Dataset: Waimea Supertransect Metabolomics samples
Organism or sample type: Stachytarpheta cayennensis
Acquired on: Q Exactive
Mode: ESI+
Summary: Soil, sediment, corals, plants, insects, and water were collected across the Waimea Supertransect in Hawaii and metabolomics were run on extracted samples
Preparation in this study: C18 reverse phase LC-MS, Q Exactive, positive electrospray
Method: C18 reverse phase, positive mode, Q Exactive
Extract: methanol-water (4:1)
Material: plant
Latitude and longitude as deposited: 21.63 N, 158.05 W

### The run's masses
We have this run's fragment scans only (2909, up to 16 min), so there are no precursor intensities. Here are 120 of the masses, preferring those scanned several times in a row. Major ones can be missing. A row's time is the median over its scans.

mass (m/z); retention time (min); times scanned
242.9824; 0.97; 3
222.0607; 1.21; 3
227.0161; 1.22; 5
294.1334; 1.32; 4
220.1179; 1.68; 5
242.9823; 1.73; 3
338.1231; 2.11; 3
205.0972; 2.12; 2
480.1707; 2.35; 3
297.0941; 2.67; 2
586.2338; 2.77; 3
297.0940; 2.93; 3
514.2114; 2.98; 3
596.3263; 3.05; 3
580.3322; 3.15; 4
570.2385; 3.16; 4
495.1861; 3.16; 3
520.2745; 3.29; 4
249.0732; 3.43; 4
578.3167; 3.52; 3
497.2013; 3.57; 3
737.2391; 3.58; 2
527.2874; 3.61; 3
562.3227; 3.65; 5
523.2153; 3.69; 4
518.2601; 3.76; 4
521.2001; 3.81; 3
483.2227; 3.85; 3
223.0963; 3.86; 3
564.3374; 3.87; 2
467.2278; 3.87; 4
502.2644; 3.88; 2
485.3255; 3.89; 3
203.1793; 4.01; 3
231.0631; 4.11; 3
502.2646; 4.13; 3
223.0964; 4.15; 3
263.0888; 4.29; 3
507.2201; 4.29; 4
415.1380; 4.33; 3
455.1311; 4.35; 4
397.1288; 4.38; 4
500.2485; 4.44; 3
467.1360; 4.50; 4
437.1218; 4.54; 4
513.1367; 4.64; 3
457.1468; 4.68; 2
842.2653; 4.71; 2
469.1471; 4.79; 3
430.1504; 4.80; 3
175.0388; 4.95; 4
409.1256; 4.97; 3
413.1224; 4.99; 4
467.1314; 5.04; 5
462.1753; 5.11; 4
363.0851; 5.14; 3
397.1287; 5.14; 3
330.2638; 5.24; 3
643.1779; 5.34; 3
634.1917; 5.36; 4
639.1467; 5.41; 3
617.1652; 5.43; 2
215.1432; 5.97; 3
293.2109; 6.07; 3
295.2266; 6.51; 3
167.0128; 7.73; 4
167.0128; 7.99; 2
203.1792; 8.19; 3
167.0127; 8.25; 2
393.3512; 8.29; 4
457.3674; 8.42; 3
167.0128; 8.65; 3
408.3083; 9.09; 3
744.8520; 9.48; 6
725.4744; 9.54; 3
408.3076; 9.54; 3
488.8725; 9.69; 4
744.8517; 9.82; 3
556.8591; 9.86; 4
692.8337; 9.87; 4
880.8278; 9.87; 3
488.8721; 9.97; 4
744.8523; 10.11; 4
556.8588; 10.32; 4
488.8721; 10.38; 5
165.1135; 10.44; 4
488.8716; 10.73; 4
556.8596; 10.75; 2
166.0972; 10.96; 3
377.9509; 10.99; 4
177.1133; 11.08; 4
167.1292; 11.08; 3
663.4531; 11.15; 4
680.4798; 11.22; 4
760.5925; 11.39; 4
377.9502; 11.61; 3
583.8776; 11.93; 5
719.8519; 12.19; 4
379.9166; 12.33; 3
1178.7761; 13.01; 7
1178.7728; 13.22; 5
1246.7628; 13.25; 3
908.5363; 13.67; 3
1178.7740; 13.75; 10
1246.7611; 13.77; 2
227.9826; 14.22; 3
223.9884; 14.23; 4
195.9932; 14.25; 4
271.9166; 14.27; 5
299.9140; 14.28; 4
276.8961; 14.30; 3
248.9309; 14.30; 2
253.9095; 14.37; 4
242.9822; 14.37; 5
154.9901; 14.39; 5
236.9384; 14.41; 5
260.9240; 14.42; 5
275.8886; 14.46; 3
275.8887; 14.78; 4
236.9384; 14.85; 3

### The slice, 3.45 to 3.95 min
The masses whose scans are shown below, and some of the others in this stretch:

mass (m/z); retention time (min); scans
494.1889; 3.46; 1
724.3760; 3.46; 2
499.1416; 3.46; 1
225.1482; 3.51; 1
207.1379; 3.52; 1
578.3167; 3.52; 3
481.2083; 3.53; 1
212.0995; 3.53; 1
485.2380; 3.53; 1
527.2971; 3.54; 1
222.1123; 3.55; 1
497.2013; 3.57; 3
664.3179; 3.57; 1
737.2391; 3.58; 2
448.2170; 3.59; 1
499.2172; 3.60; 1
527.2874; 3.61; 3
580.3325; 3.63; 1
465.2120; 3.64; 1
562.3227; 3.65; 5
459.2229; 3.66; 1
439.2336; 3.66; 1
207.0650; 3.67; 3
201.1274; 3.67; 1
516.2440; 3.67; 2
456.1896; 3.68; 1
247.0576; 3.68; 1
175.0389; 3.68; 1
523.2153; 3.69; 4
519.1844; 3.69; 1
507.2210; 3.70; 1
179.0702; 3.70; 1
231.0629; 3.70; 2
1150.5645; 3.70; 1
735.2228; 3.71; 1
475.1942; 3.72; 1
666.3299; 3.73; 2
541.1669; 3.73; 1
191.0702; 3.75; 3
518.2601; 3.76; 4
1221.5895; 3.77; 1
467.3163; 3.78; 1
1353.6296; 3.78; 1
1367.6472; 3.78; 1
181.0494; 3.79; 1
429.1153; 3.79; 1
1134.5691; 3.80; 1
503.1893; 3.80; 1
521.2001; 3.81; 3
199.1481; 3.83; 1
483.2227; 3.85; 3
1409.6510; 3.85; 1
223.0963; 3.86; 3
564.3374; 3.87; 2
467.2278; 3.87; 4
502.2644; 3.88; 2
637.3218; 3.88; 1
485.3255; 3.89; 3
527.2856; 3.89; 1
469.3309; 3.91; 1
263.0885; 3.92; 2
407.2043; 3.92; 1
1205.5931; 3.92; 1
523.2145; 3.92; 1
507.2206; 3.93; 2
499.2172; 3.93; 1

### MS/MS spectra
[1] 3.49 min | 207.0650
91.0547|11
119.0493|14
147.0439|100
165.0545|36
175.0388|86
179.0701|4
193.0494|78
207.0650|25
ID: Composition C11H11O4+; not identified further.
Peak assignments:
- m/z 91.0547 C7H7+
- m/z 119.0493 C8H7O+ (C3H4O3 lost)
- m/z 147.0439 C9H7O2+ (C2H4O2 lost)
- m/z 165.0545 C9H9O3+ (C2H2O lost)
- m/z 175.0388 C10H7O3+ (CH4O lost)
- m/z 193.0494 C10H9O4+ (CH2 lost)
- m/z 207.0650 precursor

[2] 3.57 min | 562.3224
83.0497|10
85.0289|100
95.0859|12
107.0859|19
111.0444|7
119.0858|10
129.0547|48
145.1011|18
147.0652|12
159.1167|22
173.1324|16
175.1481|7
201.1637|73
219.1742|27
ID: Likely formula C27H44O11 ([M+NH4]+, ion C27H48NO11+).
Peak assignments:
- m/z 83.0497 C5H7O+
- m/z 85.0289 C4H5O2+
- m/z 95.0859 C7H11+
- m/z 107.0859 C8H11+
- m/z 111.0444 C6H7O2+
- m/z 119.0858 C9H11+
- m/z 129.0547 C6H9O3+
- m/z 145.1011 C11H13+
- m/z 147.0652 C6H11O4+
- m/z 159.1167 C12H15+
- m/z 173.1324 C13H17+
- m/z 175.1481 C13H19+
- m/z 201.1637 C15H21+
- m/z 219.1742 C15H23O+

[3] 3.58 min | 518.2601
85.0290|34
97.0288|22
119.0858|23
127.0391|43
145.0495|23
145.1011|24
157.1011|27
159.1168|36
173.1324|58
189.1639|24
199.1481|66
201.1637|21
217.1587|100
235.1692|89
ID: Likely formula C24H36O11 ([M+NH4]+, ion C24H40NO11+).
Peak assignments:
- m/z 85.0290 C4H5O2+
- m/z 97.0288 C5H5O2+
- m/z 119.0858 C9H11+
- m/z 127.0391 C6H7O3+
- m/z 145.0495 C6H9O4+
- m/z 145.1011 C11H13+
- m/z 157.1011 C12H13+
- m/z 159.1168 C12H15+
- m/z 173.1324 C13H17+
- m/z 189.1639 C14H21+
- m/z 199.1481 C15H19+
- m/z 201.1637 C15H21+
- m/z 217.1587 C15H21O+
- m/z 235.1692 C15H23O2+

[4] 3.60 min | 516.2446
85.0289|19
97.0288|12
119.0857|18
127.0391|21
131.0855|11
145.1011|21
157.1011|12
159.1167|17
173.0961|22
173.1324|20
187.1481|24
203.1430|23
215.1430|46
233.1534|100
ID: Likely formula C24H34O11 ([M+NH4]+, ion C24H38NO11+).
Peak assignments:
- m/z 85.0289 C4H5O2+
- m/z 97.0288 C5H5O2+
- m/z 119.0857 C9H11+
- m/z 127.0391 C6H7O3+
- m/z 131.0855 C10H11+
- m/z 145.1011 C11H13+
- m/z 157.1011 C12H13+
- m/z 159.1167 C12H15+
- m/z 173.0961 C12H13O+
- m/z 173.1324 C13H17+
- m/z 187.1481 C14H19+
- m/z 203.1430 C14H19O+
- m/z 215.1430 C15H19O+
- m/z 233.1534 C15H21O2+

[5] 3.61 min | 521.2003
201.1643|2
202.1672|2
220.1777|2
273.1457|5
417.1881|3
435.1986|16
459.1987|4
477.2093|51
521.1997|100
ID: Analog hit: a known compound | C=C1CCC2C(C)(COC3OC(COC(=O)CC(=O)O)C(O)C(O)C3O)CCCC2(C)C1CCC1=CCOC1=O | [M+Na]+ | delta -68.0626 | -C5H8. Likely C24H34O11, observed as [M+Na]+. The formula is firmer than the structure.
Peak assignments:
- m/z 273.1457 C15H22NaO3+
- m/z 417.1881 C21H30NaO7+
- m/z 435.1986 C21H32NaO8+ (C3H2O3 lost)
- m/z 459.1987 C23H32NaO8+ (CH2O3 lost)
- m/z 477.2093 C23H34NaO9+ (CO2 lost)
- m/z 521.1997 precursor

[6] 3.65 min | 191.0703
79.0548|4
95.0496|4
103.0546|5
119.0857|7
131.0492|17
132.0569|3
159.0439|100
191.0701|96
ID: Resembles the [M+H-H2O]+ spectrum of Sinapyl alcohol (COc1cc(C=CCO)cc(OC)c1O, m/z 193.0859); the precursor differs by -H2. Ion formula C11H11O3+. The link is tentative.
Peak assignments:
- m/z 79.0548 C6H7+
- m/z 95.0496 C6H7O+ (C5H4O2 lost)
- m/z 103.0546 C8H7+ (C3H4O3 lost)
- m/z 119.0857 C9H11+ (C2O3 lost)
- m/z 131.0492 C9H7O+ (C2H4O2 lost)
- m/z 159.0439 C10H7O2+ (CH4O lost)
- m/z 191.0701 precursor

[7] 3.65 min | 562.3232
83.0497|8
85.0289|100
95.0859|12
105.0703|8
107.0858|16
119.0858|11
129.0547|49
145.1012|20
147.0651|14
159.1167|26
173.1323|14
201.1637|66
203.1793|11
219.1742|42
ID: Likely formula C27H44O11 ([M+NH4]+, ion C27H48NO11+).
Peak assignments:
- m/z 83.0497 C5H7O+
- m/z 85.0289 C4H5O2+
- m/z 95.0859 C7H11+
- m/z 105.0703 C8H9+
- m/z 107.0858 C8H11+
- m/z 119.0858 C9H11+
- m/z 129.0547 C6H9O3+
- m/z 145.1012 C11H13+
- m/z 147.0651 C6H11O4+
- m/z 159.1167 C12H15+
- m/z 173.1323 C13H17+
- m/z 201.1637 C15H21+
- m/z 203.1793 C15H23+
- m/z 219.1742 C15H23O+

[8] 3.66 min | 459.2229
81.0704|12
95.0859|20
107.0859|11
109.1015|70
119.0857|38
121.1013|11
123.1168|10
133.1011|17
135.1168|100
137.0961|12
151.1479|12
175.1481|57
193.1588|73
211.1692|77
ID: Tentatively CC1=CC(=O)CC(C)(C)C1CCC(C)OC1OC(COC(=O)CC(=O)O)C(O)C(O)C1O or a related isomer (C22H34O10, [M+H]+). Class: Fatty Acyls.
Peak assignments:
- m/z 81.0704 C6H9+
- m/z 95.0859 C7H11+
- m/z 107.0859 C8H11+
- m/z 109.1015 C8H13+
- m/z 119.0857 C9H11+
- m/z 121.1013 C9H13+
- m/z 123.1168 C9H15+
- m/z 133.1011 C10H13+
- m/z 135.1168 C10H15+
- m/z 137.0961 C9H13O+
- m/z 151.1479 C11H19+
- m/z 175.1481 C13H19+
- m/z 193.1588 C13H21O+
- m/z 211.1692 C13H23O2+

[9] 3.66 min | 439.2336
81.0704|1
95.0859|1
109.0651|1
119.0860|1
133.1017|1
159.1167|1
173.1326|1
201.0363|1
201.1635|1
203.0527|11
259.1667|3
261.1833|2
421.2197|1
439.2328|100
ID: By mass alone: 173.1326 C13H17+, 159.1167 C12H15+, 133.1017 C10H13+, 119.0860 C9H11+, 109.0651 C7H9O+, 95.0859 C7H11+, 81.0704 C6H9+.

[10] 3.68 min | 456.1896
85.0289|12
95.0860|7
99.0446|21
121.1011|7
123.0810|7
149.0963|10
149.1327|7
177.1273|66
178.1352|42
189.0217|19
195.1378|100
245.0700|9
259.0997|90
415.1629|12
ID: By mass alone: 149.1327 C11H17+, 149.0963 C10H13O+, 123.0810 C8H11O+, 121.1011 C9H13+, 99.0446 C5H7O2+, 95.0860 C7H11+, 85.0289 C4H5O2+.

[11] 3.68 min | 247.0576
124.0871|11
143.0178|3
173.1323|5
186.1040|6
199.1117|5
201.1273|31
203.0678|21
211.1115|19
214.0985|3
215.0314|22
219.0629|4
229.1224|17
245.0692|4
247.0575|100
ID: Likely formula C11H12O5 ([M+Na]+, ion C11H12NaO5+).

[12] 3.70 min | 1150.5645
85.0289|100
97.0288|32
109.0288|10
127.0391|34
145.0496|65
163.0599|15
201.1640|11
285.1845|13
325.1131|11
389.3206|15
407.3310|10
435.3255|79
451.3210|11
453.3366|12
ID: Likely formula C54H84O25 ([M+NH4]+, ion C54H88NO25+).
Peak assignments:
- m/z 85.0289 C4H5O2+
- m/z 97.0288 C5H5O2+
- m/z 109.0288 C6H5O2+
- m/z 127.0391 C6H7O3+
- m/z 145.0496 C6H9O4+
- m/z 163.0599 C6H11O5+
- m/z 201.1640 C15H21+
- m/z 285.1845 C19H25O2+
- m/z 325.1131 C12H21O10+
- m/z 389.3206 C29H41+
- m/z 407.3310 C29H43O+
- m/z 435.3255 C30H43O2+
- m/z 451.3210 C30H43O3+
- m/z 453.3366 C30H45O3+

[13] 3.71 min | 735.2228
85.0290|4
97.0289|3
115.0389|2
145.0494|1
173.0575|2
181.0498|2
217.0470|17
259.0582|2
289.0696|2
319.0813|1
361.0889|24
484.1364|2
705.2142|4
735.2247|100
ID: Neutral losses: CH2O to 705.2142. By mass alone: 115.0389 C5H7O3+, 97.0289 C5H5O2+, 85.0290 C4H5O2+.

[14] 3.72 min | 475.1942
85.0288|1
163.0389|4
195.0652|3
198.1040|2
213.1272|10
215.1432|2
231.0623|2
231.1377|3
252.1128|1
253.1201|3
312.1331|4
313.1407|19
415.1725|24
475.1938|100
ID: Likely formula C23H32O9 ([M+Na]+, ion C23H32NaO9+).
Peak assignments:
- m/z 85.0288 C4H5O2+
- m/z 163.0389 C9H7O3+
- m/z 195.0652 C10H11O4+
- m/z 213.1272 C15H17O+
- m/z 215.1432 C15H19O+
- m/z 231.0623 C11H12NaO4+
- m/z 231.1377 C15H19O2+
- m/z 253.1201 C15H18NaO2+
- m/z 312.1331 C17H21NaO4+•
- m/z 313.1407 C17H22NaO4+
- m/z 415.1725 C21H28NaO7+ (C2H4O2 lost)
- m/z 475.1938 precursor

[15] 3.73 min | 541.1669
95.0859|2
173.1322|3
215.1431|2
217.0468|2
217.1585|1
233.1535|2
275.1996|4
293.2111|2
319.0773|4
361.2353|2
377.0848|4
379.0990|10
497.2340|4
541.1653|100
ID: By mass alone: 173.1322 C13H17+, 95.0859 C7H11+.

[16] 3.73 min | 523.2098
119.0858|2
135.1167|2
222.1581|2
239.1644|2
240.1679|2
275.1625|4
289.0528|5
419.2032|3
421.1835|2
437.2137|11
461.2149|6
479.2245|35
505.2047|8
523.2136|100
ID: Comes out with scan 3, and together they fit one molecule, C24H36O11, as [M+NH4]+ there and [M+Na]+ here. Going by this scan only: By mass alone: 135.1167 C10H15+, 119.0858 C9H11+.

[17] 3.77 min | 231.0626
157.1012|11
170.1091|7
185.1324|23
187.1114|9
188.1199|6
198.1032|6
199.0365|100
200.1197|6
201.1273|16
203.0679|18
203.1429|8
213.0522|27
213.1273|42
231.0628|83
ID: Likely formula C11H12O4 ([M+Na]+, ion C11H12NaO4+).
Peak assignments:
- m/z 199.0365 C10H8NaO3+ (CH4O lost)
- m/z 203.0679 C10H12NaO3+ (CO lost)
- m/z 213.0522 C11H10NaO3+ (H2O lost)
- m/z 231.0628 precursor

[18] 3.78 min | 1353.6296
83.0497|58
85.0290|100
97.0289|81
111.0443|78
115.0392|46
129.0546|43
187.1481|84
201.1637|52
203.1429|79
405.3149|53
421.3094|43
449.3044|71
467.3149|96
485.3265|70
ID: Ion formula probably C63H101O31+.
Peak assignments:
- m/z 83.0497 C5H7O+
- m/z 85.0290 C4H5O2+
- m/z 97.0289 C5H5O2+
- m/z 111.0443 C6H7O2+
- m/z 115.0392 C5H7O3+
- m/z 129.0546 C6H9O3+
- m/z 187.1481 C14H19+
- m/z 201.1637 C15H21+
- m/z 203.1429 C14H19O+
- m/z 405.3149 C29H41O+
- m/z 421.3094 C29H41O2+
- m/z 449.3044 C30H41O3+
- m/z 467.3149 C30H43O4+
- m/z 485.3265 C30H45O5+

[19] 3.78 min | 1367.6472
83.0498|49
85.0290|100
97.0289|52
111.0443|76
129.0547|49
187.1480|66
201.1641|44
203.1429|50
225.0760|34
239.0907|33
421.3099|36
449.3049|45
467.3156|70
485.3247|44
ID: Ion formula probably C64H103O31+.
Peak assignments:
- m/z 83.0498 C5H7O+
- m/z 85.0290 C4H5O2+
- m/z 97.0289 C5H5O2+
- m/z 111.0443 C6H7O2+
- m/z 129.0547 C6H9O3+
- m/z 187.1480 C14H19+
- m/z 201.1641 C15H21+
- m/z 203.1429 C14H19O+
- m/z 225.0760 C11H13O5+
- m/z 421.3099 C29H41O2+
- m/z 449.3049 C30H41O3+
- m/z 467.3156 C30H43O4+

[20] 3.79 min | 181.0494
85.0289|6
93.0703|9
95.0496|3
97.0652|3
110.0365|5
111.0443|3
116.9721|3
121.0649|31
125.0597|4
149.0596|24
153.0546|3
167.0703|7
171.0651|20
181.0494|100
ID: Tentatively Syringic acid, COc1cc(C(=O)O)cc(OC)c1O (C9H10O5, [M+H-H2O]+).
Peak assignments:
- m/z 85.0289 C4H5O2+ (C5H4O2 lost)
- m/z 93.0703 C7H9+ (C2O4 lost)
- m/z 95.0496 C6H7O+ (C3H2O3 lost)
- m/z 97.0652 C6H9O+ (C3O3 lost)
- m/z 110.0365 C6H6O2+•
- m/z 111.0443 C6H7O2+ (C3H2O2 lost)
- m/z 125.0597 C7H9O2+ (C2O2 lost)
- m/z 153.0546 C8H9O3+ (CO lost)
- m/z 181.0494 precursor
Possible structures for C9H10O5 [M+H-H2O]+ (probability):
- Syringic acid, COc1cc(C(=O)O)cc(OC)c1O, p=0.52
- 3-Hydroxy-4,5-dimethoxybenzoic acid, COc1cc(C(=O)O)cc(O)c1OC, p=0.05
- none of these, p=0.43

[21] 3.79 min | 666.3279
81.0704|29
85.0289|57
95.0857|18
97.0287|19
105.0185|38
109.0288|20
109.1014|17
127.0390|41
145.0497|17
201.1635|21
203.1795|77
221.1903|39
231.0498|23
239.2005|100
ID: Candidate ion formulas, none certain: C37H48NO10+ 0.24. By mass alone: 145.0497 C6H9O4+, 127.0390 C6H7O3+, 109.1014 C8H13+, 109.0288 C6H5O2+, 105.0185 C3H5O4+, 97.0287 C5H5O2+, 95.0857 C7H11+, 85.0289 C4H5O2+, 81.0704 C6H9+.

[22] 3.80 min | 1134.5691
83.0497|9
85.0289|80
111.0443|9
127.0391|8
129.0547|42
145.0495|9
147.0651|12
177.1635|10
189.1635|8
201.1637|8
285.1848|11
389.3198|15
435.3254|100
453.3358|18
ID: Likely formula C54H84O24 ([M+NH4]+, ion C54H88NO24+).
Peak assignments:
- m/z 83.0497 C5H7O+
- m/z 85.0289 C4H5O2+
- m/z 111.0443 C6H7O2+
- m/z 127.0391 C6H7O3+
- m/z 129.0547 C6H9O3+
- m/z 145.0495 C6H9O4+
- m/z 147.0651 C6H11O4+
- m/z 177.1635 C13H21+
- m/z 189.1635 C14H21+
- m/z 201.1637 C15H21+
- m/z 285.1848 C19H25O2+
- m/z 389.3198 C29H41+
- m/z 435.3254 C30H43O2+
- m/z 453.3358 C30H45O3+

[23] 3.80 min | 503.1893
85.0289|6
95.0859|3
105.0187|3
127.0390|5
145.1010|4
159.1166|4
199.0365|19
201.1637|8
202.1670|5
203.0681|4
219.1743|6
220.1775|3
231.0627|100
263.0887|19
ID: Ion formula probably C24H32NaO10+.
Peak assignments:
- m/z 85.0289 C4H5O2+
- m/z 127.0390 C6H7O3+
- m/z 199.0365 C10H8NaO3+
- m/z 201.1637 C15H21+
- m/z 219.1743 C15H23O+
- m/z 231.0627 C11H12NaO4+
- m/z 263.0887 C12H16NaO5+

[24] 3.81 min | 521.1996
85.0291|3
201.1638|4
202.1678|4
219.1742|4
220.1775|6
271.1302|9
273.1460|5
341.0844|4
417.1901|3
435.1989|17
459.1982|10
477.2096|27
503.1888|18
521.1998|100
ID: Ion formula probably C24H34NaO11+.
Peak assignments:
- m/z 85.0291 C4H5O2+
- m/z 201.1638 C15H21+
- m/z 219.1742 C15H23O+
- m/z 271.1302 C15H20NaO3+
- m/z 273.1460 C15H22NaO3+
- m/z 341.0844 C13H18NaO9+
- m/z 435.1989 C21H32NaO8+ (C3H2O3 lost)
- m/z 459.1982 C23H32NaO8+ (CH2O3 lost)
- m/z 477.2096 C23H34NaO9+ (CO2 lost)
- m/z 503.1888 C24H32NaO10+ (H2O lost)
- m/z 521.1998 precursor

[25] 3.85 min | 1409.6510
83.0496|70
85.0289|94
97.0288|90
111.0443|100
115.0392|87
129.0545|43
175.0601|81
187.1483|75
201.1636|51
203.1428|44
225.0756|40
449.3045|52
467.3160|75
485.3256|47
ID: By mass alone: 129.0545 C6H9O3+, 115.0392 C5H7O3+, 111.0443 C6H7O2+, 97.0288 C5H5O2+, 85.0289 C4H5O2+, 83.0496 C5H7O+.

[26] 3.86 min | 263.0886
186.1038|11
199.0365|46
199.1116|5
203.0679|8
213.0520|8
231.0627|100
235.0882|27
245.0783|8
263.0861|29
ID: Likely formula C12H16O5 ([M+Na]+, ion C12H16NaO5+). A better scan would help confirm this.
Peak assignments:
- m/z 203.0679 C10H12NaO3+ (C2H4O2 lost)
- m/z 231.0627 C11H12NaO4+ (CH4O lost)
- m/z 245.0783 C12H14NaO4+ (H2O lost)

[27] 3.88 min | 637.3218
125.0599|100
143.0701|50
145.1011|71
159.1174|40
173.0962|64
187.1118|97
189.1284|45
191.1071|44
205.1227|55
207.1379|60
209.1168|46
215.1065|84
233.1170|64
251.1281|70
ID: Candidate ion formulas, none certain: C33H49O12+ 0.60. Top candidate: [M+H]+ of C33H48O12. Under C33H49O12+: peaks explained: 251.1281 C14H19O4+, 233.1170 C14H17O3+, 215.1065 C14H15O2+, 209.1168 C12H17O3+, 207.1379 C13H19O2+, 205.1227 C13H17O2+, 191.1071 C12H15O2+, 189.1284 C13H17O+, 187.1118 C13H15O+, 173.0962 C12H13O+, 159.1174 C12H15+, 145.1011 C11H13+, 143.0701 C7H11O3+, 125.0599 C7H9O2+.

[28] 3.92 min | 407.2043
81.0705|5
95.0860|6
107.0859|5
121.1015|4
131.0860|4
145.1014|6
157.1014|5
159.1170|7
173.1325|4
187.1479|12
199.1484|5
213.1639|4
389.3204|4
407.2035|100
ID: Ion formula probably C20H32NaO7+.
Peak assignments:
- m/z 81.0705 C6H9+
- m/z 95.0860 C7H11+
- m/z 107.0859 C8H11+
- m/z 121.1015 C9H13+
- m/z 131.0860 C10H11+
- m/z 145.1014 C11H13+
- m/z 157.1014 C12H13+
- m/z 159.1170 C12H15+
- m/z 173.1325 C13H17+
- m/z 187.1479 C14H19+
- m/z 199.1484 C15H19+
- m/z 213.1639 C16H21+
- m/z 407.2035 precursor

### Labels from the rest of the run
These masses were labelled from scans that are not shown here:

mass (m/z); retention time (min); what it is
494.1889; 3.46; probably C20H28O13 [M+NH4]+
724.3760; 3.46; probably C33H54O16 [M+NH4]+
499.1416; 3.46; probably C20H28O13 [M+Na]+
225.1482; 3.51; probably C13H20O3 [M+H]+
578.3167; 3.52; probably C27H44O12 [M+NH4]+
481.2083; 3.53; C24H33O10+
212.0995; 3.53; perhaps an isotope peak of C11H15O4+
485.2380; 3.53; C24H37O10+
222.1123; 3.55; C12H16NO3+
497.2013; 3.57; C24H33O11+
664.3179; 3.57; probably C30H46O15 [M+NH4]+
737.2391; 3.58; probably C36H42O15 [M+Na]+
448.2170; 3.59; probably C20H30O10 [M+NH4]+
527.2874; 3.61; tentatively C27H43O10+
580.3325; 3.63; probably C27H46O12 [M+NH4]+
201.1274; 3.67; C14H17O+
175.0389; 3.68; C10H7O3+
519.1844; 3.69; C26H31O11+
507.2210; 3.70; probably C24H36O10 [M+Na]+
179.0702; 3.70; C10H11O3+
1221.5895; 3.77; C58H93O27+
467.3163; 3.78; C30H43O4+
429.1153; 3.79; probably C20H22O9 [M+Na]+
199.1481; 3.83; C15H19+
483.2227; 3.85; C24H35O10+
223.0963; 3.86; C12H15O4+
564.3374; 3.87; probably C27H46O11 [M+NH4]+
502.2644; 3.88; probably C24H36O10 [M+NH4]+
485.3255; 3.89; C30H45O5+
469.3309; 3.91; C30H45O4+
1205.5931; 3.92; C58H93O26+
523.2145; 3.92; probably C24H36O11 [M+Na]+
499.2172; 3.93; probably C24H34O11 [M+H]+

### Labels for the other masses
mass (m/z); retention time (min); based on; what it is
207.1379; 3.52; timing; probably [M+H-H2O]+ of the molecule that gives 225.1482 (C13H20O3)
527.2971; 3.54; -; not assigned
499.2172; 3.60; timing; probably [M+H]+ of the molecule that gives 516.2440 (C24H34O11)
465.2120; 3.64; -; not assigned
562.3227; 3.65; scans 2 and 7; probably C27H44O11 [M+NH4]+
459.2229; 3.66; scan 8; tentatively CC1=CC(=O)CC(C)(C)C1CCC(C)OC1OC(COC(=O)CC(=O)O)C(O)C(O)C1O or an isomer, C22H34O10 [M+H]+
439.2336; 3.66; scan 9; not assigned
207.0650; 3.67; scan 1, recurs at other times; C11H11O4+ (perhaps background, or a peak's tail)
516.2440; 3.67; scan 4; probably C24H34O11 [M+NH4]+
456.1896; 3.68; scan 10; not assigned
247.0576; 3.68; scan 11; probably C11H12O5 [M+Na]+
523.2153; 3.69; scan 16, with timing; probably [M+Na]+ of the molecule that gives 518.2601 (C24H36O11)
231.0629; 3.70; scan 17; probably C11H12O4 [M+Na]+
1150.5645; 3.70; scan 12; probably C54H84O25 [M+NH4]+
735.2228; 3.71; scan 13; not assigned
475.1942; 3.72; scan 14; probably C23H32O9 [M+Na]+
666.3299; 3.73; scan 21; not assigned
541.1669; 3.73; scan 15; not assigned
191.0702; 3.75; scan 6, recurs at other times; C11H11O3+ (perhaps background, or a peak's tail)
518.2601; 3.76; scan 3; probably C24H36O11 [M+NH4]+
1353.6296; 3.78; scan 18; tentatively C63H101O31+
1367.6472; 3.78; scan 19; tentatively C64H103O31+
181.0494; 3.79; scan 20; tentatively Syringic acid, C9H10O5 [M+H-H2O]+
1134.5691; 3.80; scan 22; probably C54H84O24 [M+NH4]+
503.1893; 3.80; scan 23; tentatively C24H32NaO10+
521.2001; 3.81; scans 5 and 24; probably C24H34O11 [M+Na]+
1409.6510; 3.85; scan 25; not assigned
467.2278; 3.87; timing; probably [M+H-H2O]+ of the molecule that gives 502.2644 (C24H36O10)
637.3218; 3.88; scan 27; not assigned
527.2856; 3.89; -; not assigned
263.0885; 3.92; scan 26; probably C12H16O5 [M+Na]+
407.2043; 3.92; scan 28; tentatively C20H32NaO7+
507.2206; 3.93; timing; probably [M+Na]+ of the molecule that gives 502.2644 (C24H36O10)

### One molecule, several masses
- At 3.51 min, 2 masses probably come from one molecule, C13H20O3: 225.1482 [M+H]+ and 207.1379 [M+H-H2O]+.
- At 3.67 min, 2 masses probably come from one molecule, C24H34O11: 516.2440 [M+NH4]+ and 499.2172 [M+H]+.
- At 3.76 min, 2 masses probably come from one molecule, C24H36O11: 518.2601 [M+NH4]+ and 523.2153 [M+Na]+.
- At 3.88 min, 3 masses probably come from one molecule, C24H36O10: 502.2644 [M+NH4]+, 507.2206 [M+Na]+ and 467.2278 [M+H-H2O]+.